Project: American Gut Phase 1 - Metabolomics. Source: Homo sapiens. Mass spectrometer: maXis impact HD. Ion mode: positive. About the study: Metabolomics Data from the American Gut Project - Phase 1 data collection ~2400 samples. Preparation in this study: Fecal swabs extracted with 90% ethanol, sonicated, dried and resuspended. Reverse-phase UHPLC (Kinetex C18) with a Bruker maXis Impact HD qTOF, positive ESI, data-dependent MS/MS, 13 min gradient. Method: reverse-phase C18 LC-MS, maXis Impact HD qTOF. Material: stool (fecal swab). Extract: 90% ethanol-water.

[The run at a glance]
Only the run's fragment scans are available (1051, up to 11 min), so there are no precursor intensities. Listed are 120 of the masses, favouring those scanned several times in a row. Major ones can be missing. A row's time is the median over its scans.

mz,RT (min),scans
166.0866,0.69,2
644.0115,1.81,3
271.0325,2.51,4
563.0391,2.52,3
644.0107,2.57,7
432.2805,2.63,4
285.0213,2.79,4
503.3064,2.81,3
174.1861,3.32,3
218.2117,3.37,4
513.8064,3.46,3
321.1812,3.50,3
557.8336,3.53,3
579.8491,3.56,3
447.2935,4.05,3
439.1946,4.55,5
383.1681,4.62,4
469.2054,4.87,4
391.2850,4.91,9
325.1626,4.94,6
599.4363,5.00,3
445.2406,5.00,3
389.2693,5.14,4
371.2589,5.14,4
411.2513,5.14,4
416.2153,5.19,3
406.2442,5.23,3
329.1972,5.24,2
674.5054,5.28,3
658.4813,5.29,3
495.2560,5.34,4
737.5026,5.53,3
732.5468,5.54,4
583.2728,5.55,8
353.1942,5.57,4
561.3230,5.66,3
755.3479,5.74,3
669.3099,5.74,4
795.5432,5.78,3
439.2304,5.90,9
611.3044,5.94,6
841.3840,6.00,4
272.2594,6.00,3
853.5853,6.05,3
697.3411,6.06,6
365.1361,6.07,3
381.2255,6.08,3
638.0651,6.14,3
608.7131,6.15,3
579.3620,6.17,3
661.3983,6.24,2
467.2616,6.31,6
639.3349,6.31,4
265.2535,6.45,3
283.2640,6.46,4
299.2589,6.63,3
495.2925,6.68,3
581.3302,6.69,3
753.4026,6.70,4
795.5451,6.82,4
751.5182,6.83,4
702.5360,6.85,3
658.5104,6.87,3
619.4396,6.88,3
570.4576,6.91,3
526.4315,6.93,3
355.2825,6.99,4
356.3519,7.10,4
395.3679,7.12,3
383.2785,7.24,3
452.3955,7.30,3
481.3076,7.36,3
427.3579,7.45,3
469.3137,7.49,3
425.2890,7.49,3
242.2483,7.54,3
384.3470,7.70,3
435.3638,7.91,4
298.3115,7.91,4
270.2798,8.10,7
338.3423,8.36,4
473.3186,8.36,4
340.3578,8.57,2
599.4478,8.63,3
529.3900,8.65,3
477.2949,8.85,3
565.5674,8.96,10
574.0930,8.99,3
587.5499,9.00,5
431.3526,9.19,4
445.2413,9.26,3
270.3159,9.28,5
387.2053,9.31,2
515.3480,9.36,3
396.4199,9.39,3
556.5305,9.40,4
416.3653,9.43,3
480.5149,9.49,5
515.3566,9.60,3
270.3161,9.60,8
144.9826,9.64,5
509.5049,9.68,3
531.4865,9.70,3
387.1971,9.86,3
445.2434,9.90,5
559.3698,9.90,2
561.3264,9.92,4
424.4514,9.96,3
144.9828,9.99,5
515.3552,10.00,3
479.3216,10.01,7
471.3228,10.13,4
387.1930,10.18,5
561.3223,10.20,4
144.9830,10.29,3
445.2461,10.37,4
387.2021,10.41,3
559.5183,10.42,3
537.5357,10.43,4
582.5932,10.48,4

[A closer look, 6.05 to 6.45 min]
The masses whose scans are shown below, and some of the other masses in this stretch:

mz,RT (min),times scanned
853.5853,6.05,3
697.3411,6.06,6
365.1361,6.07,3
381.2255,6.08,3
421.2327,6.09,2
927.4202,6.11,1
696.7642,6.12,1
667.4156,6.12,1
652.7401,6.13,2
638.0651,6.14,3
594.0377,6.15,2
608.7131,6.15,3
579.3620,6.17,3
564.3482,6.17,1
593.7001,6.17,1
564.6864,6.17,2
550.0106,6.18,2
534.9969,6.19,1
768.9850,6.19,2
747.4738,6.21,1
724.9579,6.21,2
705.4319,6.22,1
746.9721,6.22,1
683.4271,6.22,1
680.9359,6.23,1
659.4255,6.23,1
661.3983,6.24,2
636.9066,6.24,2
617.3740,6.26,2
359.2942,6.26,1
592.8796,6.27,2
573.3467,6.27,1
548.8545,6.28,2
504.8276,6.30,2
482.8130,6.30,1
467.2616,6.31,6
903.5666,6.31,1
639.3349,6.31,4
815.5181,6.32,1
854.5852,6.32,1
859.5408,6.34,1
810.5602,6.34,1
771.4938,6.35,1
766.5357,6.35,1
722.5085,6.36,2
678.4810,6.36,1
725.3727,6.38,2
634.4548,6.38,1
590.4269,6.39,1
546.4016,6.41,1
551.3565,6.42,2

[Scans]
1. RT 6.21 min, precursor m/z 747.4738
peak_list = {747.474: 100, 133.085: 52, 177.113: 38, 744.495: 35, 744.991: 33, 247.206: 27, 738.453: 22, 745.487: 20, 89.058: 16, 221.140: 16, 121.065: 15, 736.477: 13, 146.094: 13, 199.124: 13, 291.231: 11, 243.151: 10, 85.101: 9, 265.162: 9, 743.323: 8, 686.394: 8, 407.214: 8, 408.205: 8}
Fragments with one fitting formula: 121.065 C8H9O+, 85.101 C6H13+.

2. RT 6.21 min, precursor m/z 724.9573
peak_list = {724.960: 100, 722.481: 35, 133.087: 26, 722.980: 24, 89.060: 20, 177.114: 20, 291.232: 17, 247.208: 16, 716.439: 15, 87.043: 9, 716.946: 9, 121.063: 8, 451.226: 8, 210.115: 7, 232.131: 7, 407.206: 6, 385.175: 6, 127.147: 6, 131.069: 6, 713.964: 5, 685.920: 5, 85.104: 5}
Fragments with one fitting formula: 127.147 C9H19+, 89.060 C4H9O2+.

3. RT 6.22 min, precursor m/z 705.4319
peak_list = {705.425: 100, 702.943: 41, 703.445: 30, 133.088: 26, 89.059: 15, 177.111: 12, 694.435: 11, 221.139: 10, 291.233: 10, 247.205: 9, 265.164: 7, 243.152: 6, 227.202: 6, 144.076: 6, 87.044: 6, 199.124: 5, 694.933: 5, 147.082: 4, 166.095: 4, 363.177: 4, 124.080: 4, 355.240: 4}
Fragments with one fitting formula: 144.076 C5H10N3O2+, 89.059 C4H9O2+, 87.044 C4H7O2+.

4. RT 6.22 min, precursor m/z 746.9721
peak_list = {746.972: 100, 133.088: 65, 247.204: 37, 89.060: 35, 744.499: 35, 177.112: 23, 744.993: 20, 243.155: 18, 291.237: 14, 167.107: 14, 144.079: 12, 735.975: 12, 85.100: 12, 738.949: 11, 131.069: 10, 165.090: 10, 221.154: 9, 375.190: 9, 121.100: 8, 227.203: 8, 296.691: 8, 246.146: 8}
Fragments with one fitting formula: 167.107 C10H15O2+, 89.060 C4H9O2+, 85.100 C6H13+.

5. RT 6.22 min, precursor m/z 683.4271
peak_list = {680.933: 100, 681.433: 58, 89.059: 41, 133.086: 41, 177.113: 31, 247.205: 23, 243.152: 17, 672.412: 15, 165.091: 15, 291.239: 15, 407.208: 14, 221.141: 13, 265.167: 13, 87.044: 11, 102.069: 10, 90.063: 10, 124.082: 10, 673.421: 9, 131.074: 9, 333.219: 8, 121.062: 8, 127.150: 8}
Fragments with one fitting formula: 133.086 C6H13O3+, 89.059 C4H9O2+, 87.044 C4H7O2+.

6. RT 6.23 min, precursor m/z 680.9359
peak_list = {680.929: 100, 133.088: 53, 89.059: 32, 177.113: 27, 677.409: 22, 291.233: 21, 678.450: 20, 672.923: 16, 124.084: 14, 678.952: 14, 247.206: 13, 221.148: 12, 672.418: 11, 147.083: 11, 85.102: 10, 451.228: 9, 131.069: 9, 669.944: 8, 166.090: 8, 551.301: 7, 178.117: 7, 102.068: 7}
Fragments with one fitting formula: 89.059 C4H9O2+.

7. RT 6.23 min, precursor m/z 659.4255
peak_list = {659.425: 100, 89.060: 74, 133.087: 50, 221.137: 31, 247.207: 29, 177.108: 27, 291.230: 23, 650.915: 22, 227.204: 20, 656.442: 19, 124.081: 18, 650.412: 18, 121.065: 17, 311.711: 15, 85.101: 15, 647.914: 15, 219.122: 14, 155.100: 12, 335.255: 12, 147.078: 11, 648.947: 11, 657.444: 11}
Fragments with one fitting formula: 121.065 C8H9O+, 89.060 C4H9O2+, 85.101 C6H13+.

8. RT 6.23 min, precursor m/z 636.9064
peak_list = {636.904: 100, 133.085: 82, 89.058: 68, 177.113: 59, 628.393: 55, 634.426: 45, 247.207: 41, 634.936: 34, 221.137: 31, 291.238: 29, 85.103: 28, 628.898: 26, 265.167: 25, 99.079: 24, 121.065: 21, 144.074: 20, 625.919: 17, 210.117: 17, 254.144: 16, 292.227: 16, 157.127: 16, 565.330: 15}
Fragments with one fitting formula: 121.065 C8H9O+.

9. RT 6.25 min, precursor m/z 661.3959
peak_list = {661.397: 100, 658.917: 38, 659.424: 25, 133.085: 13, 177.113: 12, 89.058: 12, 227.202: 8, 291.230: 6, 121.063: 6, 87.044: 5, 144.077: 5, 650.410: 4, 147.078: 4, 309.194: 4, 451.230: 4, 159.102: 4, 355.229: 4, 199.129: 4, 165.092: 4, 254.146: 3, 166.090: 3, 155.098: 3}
Fragments with one fitting formula: 159.102 C8H15O3+, 87.044 C4H7O2+.

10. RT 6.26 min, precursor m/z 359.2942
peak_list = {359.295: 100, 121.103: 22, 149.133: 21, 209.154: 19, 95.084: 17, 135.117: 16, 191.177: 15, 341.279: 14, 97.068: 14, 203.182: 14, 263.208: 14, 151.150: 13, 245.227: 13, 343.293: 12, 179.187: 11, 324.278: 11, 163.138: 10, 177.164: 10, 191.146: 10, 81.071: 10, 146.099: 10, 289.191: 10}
Ion formula C24H39O2+; adduct and structure open.

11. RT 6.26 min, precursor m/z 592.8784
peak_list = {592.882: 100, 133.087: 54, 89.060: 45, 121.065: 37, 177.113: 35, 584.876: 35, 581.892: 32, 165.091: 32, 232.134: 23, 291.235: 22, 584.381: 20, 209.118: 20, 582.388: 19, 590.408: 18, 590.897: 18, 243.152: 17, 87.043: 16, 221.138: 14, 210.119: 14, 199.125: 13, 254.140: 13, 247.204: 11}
Fragments with one fitting formula: 121.065 C8H9O+, 89.060 C4H9O2+, 87.043 C4H7O2+.

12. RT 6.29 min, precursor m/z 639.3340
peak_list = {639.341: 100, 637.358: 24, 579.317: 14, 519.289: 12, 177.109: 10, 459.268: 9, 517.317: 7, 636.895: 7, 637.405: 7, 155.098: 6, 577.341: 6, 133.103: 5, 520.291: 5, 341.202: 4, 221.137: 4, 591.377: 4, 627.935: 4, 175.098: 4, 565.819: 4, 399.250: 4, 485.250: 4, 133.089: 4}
Losses from the precursor: C6H12O6 to 459.268.

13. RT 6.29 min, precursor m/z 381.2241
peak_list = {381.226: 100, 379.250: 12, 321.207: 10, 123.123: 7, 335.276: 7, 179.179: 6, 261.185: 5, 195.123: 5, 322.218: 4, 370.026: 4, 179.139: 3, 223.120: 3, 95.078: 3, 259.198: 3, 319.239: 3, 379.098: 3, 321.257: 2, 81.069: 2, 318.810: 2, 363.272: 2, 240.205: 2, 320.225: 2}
Best ion formula, uncertain: C19H34NaO6+. A better scan would help confirm this.

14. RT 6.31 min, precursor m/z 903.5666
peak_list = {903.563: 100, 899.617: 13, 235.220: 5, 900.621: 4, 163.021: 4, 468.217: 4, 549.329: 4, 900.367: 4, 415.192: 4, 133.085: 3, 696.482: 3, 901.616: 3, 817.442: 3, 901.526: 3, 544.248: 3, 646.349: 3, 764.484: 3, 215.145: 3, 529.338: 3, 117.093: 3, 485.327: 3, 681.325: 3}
Best ion formula, uncertain: C45H84NaO16+. Another ion of the same compound would help confirm this.

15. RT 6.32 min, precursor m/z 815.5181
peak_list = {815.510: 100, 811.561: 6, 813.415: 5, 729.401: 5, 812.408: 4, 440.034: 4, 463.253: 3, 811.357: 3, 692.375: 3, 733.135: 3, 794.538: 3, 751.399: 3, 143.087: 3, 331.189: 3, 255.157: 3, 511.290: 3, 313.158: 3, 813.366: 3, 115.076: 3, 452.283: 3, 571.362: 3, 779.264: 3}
Best ion formula, uncertain: C41H76NaO14+. Another ion of the same compound would help confirm this.

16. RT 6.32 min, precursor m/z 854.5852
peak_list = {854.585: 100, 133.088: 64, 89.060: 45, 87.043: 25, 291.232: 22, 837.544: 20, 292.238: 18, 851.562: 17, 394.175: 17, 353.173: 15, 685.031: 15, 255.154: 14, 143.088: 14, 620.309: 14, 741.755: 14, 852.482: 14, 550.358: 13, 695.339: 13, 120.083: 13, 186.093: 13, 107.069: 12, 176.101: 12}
Best ion formula, uncertain: C43H84NO15+. A better scan would help confirm this.

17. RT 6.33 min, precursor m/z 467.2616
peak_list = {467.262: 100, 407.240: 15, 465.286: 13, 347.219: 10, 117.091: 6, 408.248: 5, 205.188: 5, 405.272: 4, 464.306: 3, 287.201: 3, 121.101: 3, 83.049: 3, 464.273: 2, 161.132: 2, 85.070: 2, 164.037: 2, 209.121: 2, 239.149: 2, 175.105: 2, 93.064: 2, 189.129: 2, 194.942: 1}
Best ion formula, uncertain: C23H40NaO8+. Estimated probability 0.83.
Peaks: 467.262 C23H40NaO8+ (precursor) | 407.240 C21H36NaO6+ (loss of C2H4O2) | 347.219 C19H32NaO4+ | 239.149 C10H23O6+ | 161.132 C12H17+ | 121.101 C9H13+ | 117.091 C6H13O2+ | 83.049 C5H7O+

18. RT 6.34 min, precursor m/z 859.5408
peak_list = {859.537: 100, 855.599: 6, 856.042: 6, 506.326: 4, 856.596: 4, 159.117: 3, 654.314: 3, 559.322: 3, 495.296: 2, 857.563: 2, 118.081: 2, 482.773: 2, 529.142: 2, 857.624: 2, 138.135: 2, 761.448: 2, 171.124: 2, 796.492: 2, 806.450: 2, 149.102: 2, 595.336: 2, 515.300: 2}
Best ion formula, uncertain: C43H80NaO15+. A better scan would help confirm this.

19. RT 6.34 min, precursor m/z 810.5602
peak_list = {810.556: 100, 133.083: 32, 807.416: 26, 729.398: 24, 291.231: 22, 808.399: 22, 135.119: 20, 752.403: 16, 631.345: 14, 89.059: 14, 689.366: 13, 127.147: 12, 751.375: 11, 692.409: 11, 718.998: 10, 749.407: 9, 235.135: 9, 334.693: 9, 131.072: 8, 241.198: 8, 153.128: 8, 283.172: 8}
Best ion formula, uncertain: C41H80NO14+. A better scan would help confirm this.

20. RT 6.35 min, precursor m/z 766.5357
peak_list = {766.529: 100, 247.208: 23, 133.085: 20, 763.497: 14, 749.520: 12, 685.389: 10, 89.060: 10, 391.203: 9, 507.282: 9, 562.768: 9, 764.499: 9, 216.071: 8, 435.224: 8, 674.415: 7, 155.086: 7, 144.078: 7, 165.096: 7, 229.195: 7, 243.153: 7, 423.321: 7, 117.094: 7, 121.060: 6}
Best ion formula, uncertain: C39H76NO13+. A better scan would help confirm this.

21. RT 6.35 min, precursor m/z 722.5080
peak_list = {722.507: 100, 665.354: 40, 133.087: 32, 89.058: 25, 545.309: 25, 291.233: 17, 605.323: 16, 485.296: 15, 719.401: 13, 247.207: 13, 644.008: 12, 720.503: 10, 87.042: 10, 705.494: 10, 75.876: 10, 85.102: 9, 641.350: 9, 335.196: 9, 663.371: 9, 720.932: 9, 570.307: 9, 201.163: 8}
Ion formula C37H72NO12+; adduct and structure open. A better scan would help confirm this.

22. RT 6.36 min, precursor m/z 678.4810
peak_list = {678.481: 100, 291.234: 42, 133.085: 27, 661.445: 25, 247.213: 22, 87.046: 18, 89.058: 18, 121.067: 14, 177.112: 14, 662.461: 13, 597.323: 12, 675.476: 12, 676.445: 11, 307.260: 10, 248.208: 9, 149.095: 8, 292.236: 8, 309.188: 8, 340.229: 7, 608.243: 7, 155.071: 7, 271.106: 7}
Ion formula C35H68NO11+; adduct and structure open. A better scan would help confirm this.

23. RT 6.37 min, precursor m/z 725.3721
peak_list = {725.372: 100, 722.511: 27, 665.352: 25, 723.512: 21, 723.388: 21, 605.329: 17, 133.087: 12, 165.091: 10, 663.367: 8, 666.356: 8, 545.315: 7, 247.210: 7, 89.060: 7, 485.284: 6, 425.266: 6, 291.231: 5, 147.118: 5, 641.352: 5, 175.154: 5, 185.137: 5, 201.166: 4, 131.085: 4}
Best ion formula, uncertain: C35H58NaO14+. A better scan would help confirm this.

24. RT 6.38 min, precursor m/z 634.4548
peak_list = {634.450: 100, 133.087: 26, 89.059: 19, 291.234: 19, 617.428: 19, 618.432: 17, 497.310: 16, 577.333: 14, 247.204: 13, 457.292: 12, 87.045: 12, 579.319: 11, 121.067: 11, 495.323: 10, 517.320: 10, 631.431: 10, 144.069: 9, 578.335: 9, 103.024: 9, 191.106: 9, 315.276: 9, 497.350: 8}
Best ion formula, uncertain: C33H64NO10+.

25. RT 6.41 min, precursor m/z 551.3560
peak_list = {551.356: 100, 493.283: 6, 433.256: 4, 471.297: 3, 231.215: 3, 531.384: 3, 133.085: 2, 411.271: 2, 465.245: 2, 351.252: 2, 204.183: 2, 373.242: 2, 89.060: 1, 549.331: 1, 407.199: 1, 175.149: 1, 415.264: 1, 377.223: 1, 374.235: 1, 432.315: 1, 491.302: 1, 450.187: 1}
Best ion formula, uncertain: C31H51O8+. A better scan would help confirm this.

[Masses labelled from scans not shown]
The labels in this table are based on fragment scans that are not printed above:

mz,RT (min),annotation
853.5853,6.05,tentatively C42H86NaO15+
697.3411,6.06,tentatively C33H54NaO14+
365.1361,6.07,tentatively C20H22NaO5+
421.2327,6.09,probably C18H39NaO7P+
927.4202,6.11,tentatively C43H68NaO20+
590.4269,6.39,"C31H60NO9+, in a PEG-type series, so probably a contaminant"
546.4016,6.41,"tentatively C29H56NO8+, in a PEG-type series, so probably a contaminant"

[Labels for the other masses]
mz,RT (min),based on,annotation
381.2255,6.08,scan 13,tentatively C19H34NaO6+
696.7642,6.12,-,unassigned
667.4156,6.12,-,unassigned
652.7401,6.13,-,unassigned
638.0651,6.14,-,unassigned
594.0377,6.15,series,"likely an ethoxylated polymer, in a series 44.026 Da apart in neutral mass"
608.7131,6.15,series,"likely an ethoxylated polymer, in a series 44.026 Da apart in neutral mass"
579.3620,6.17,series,"likely an ethoxylated polymer, in a series 44.026 Da apart in neutral mass"
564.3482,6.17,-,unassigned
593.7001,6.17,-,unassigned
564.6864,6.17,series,"likely an ethoxylated polymer, in a series 44.026 Da apart in neutral mass"
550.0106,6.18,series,"likely an ethoxylated polymer, in a series 44.026 Da apart in neutral mass"
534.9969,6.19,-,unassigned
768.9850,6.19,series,"likely an ethoxylated polymer, in a series 44.026 Da apart in neutral mass"
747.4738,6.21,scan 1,unassigned
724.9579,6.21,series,"likely an ethoxylated polymer, in a series 44.026 Da apart in neutral mass"
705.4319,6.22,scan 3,unassigned
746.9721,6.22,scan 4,unassigned
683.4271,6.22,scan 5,unassigned
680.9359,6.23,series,"likely an ethoxylated polymer, in a series 44.026 Da apart in neutral mass"
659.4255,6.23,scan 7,unassigned
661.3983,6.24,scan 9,unassigned
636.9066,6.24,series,"likely an ethoxylated polymer, in a series 44.026 Da apart in neutral mass"
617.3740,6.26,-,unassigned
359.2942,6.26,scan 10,probably C24H39O2+
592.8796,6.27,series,"likely an ethoxylated polymer, in a series 44.026 Da apart in neutral mass"
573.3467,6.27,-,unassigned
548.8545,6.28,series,"likely an ethoxylated polymer, in a series 44.026 Da apart in neutral mass"
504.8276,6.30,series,"likely an ethoxylated polymer, in a series 44.026 Da apart in neutral mass"
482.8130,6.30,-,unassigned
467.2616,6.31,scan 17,tentatively C23H40NaO8+
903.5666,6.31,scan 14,tentatively C45H84NaO16+
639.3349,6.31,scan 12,unassigned
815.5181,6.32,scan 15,tentatively C41H76NaO14+
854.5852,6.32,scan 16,"tentatively C43H84NO15+, in a PEG-type series, so probably a contaminant"
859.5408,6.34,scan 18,tentatively C43H80NaO15+
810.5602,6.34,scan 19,"tentatively C41H80NO14+, in a PEG-type series, so probably a contaminant"
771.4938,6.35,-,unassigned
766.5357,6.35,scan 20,"tentatively C39H76NO13+, in a PEG-type series, so probably a contaminant"
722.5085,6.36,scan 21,"probably C37H72NO12+, in a PEG-type series, so probably a contaminant"
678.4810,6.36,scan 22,"probably C35H68NO11+, in a PEG-type series, so probably a contaminant"
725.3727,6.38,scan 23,tentatively C35H58NaO14+
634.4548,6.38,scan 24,"tentatively C33H64NO10+, in a PEG-type series, so probably a contaminant"
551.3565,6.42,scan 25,tentatively C31H51O8+